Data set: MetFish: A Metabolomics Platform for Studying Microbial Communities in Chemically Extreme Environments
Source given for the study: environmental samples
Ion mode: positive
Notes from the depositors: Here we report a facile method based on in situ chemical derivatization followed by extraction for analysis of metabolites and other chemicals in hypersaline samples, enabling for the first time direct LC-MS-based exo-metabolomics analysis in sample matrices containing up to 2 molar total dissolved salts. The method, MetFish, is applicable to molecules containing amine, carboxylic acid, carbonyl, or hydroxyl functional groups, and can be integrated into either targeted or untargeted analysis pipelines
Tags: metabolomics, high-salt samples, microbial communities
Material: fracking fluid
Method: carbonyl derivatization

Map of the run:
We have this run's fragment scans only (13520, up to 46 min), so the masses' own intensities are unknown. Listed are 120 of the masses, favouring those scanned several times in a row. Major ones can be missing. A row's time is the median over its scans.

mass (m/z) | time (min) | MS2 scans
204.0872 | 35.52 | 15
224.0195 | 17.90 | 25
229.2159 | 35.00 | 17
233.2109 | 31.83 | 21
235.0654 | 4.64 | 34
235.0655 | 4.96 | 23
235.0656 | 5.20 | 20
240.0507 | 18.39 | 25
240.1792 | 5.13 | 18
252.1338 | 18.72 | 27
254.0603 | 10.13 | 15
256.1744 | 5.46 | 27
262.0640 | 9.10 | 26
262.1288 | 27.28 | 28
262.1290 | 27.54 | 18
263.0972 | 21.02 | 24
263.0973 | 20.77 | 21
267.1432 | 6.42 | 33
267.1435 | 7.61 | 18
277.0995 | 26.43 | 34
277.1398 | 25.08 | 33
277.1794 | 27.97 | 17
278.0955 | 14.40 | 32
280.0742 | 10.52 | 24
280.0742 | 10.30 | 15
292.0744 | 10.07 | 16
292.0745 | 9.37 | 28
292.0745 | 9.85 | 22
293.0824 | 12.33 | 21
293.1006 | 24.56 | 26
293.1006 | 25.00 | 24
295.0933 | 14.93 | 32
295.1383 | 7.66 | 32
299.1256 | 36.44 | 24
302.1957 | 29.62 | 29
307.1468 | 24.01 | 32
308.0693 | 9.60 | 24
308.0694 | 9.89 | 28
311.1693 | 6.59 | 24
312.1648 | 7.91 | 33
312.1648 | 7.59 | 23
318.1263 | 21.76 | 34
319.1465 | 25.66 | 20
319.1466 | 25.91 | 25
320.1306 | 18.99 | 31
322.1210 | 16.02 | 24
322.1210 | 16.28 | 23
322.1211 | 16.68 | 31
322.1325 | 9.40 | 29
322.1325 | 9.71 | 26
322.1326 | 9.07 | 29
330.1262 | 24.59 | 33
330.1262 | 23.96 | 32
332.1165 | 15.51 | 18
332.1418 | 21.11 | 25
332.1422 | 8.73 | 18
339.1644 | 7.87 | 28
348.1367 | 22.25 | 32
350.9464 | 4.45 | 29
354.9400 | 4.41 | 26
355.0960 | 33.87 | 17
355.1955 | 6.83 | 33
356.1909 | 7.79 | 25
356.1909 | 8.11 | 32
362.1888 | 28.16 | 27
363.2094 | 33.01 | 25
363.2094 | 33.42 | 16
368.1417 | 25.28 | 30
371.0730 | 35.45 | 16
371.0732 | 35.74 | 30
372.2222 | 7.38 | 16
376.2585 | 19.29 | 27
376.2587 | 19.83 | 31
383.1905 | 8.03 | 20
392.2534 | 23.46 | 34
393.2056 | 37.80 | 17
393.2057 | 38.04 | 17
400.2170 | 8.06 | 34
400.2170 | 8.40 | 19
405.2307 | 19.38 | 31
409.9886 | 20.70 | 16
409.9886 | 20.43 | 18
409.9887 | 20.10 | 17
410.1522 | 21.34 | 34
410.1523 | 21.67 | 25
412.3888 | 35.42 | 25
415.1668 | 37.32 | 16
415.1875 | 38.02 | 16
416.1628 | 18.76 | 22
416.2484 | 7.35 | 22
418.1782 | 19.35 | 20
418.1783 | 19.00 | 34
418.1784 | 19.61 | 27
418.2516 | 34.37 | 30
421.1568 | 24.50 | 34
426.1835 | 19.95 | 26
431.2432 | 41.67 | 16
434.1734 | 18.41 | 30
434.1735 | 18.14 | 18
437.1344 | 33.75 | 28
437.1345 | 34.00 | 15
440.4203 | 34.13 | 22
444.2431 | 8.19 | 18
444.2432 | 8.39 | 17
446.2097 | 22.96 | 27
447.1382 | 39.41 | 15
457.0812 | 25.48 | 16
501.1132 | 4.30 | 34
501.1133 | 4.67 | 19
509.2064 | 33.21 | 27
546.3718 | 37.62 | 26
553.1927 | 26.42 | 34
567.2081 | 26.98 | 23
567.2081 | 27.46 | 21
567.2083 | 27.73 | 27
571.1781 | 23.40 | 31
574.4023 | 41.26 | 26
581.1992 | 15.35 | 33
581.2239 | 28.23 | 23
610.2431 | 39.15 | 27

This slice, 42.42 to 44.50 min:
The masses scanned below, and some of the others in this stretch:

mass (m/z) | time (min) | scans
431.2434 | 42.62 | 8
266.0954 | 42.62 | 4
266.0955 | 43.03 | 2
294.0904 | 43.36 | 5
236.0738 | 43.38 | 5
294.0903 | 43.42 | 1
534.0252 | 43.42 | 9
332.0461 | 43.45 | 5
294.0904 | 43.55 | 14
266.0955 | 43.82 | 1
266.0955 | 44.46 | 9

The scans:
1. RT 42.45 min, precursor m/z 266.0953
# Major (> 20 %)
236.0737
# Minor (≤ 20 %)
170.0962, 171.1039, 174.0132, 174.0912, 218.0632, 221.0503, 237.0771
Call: Reads as metal adduct ion. (p = 0.78)

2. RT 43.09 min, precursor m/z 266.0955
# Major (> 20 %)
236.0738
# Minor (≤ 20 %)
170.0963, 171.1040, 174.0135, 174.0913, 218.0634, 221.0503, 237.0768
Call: Reads as metal adduct ion. (p = 0.78)

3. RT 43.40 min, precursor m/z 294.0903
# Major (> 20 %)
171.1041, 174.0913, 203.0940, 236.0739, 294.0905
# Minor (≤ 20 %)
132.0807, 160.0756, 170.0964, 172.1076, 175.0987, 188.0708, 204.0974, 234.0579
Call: Likely formula C13H15N3O3S ([M+H]+, ion C13H16N3O3S+). (p = 0.98). Likely class: Naphthalenes.
Candidates for C13H15N3O3S [M+H]+, with the chance of each:
CN(C)c1cccc2c(S(=O)(=O)NNC=O)cccc12 (in silico) 13%
none of these 87%
Fragment ions:
132.0807 C9H10N+
160.0756 C10H10NO+
188.0708 C11H10NO2+
234.0579 C12H12NO2S+
294.0905 precursor

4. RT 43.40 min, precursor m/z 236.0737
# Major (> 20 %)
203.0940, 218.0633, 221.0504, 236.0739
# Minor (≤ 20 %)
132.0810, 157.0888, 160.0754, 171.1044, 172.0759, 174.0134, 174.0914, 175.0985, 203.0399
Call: Ion formula C12H14NO2S+; adduct and structure open. (p = 0.99). Likely class: Naphthalenes. Possibly formed in the source.
Fragment ions:
132.0810 C9H10N+
160.0754 C10H10NO+
172.0759 C11H10NO+
218.0633 C12H12NOS+

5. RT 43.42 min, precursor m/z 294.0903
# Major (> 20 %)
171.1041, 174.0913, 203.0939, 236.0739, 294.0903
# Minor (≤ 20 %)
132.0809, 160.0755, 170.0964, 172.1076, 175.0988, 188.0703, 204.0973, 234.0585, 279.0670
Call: Likely formula C13H15N3O3S ([M+H]+, ion C13H16N3O3S+). (p = 0.98). Likely class: Naphthalenes.
Candidates for C13H15N3O3S [M+H]+, with the chance of each:
CN(C)c1cccc2c(S(=O)(=O)NNC=O)cccc12 (in silico) 13%
none of these 87%
Fragment ions:
132.0809 C9H10N+
160.0755 C10H10NO+
188.0703 C11H10NO2+
234.0585 C12H12NO2S+
294.0903 precursor

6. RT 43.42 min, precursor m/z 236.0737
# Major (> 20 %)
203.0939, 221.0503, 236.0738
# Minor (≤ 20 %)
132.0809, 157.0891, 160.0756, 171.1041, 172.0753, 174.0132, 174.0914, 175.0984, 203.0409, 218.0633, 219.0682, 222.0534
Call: Ion formula C12H14NO2S+; adduct and structure open. (p = 0.99). Likely class: Naphthalenes. Possibly formed in the source.
Fragment ions:
132.0809 C9H10N+
160.0756 C10H10NO+
172.0753 C11H10NO+
218.0633 C12H12NOS+

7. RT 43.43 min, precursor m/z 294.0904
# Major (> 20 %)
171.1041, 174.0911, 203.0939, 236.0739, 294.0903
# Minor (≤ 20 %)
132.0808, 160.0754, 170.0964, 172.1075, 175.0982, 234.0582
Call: Likely formula C13H15N3O3S ([M+H]+, ion C13H16N3O3S+). (p = 0.98). Likely class: Naphthalenes.
Candidates for C13H15N3O3S [M+H]+, with the chance of each:
CN(C)c1cccc2c(S(=O)(=O)NNC=O)cccc12 (in silico) 13%
none of these 87%
Fragment ions:
132.0808 C9H10N+
160.0754 C10H10NO+
234.0582 C12H12NO2S+
294.0903 precursor

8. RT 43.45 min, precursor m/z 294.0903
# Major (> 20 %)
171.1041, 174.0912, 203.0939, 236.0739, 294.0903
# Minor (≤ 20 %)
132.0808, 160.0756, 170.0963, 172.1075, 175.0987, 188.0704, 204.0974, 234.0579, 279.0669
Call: Likely formula C13H15N3O3S ([M+H]+, ion C13H16N3O3S+). (p = 0.98). Likely class: Naphthalenes.
Candidates for C13H15N3O3S [M+H]+, with the chance of each:
CN(C)c1cccc2c(S(=O)(=O)NNC=O)cccc12 (in silico) 13%
none of these 87%
Fragment ions:
132.0808 C9H10N+
160.0756 C10H10NO+
188.0704 C11H10NO2+
234.0579 C12H12NO2S+
294.0903 precursor

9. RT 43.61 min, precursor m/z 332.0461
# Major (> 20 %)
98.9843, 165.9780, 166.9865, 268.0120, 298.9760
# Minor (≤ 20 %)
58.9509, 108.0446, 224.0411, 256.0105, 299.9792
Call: Likely formula C13H15N3O3S ([M+K]+, ion C13H15KN3O3S+). (p = 0.86). Likely class: Naphthalenes. Another ion of the same compound would help confirm this.
Fragment ions:
98.9843 C2H4KO2+
108.0446 C6H6NO+
166.9865 C4H4KN2O3+
256.0105 C10H7KN3O3+
268.0120 C11H7KN3O3+

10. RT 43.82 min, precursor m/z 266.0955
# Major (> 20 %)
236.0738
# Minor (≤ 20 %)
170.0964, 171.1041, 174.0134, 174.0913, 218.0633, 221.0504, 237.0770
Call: Reads as metal adduct ion. (p = 0.78)

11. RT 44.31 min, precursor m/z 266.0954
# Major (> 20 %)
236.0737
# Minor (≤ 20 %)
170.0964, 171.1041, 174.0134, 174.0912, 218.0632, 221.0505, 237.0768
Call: Reads as metal adduct ion. (p = 0.78)

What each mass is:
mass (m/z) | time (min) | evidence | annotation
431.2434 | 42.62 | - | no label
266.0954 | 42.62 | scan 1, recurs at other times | probably a metal adduct ion (perhaps background, or a peak's tail)
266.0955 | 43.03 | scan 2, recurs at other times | probably a metal adduct ion (perhaps background, or a peak's tail)
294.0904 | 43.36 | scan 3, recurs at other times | probably C13H15N3O3S [M+H]+ (perhaps background, or a peak's tail)
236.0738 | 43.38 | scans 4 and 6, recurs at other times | C12H14NO2S+ (perhaps background, or a peak's tail)
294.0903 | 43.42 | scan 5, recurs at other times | probably C13H15N3O3S [M+H]+ (perhaps background, or a peak's tail)
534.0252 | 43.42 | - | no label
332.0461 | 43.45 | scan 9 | probably C13H15N3O3S [M+K]+
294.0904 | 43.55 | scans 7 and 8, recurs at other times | probably C13H15N3O3S [M+H]+ (perhaps background, or a peak's tail)
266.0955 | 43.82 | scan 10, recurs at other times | probably a metal adduct ion (perhaps background, or a peak's tail)
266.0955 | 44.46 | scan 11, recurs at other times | probably a metal adduct ion (perhaps background, or a peak's tail)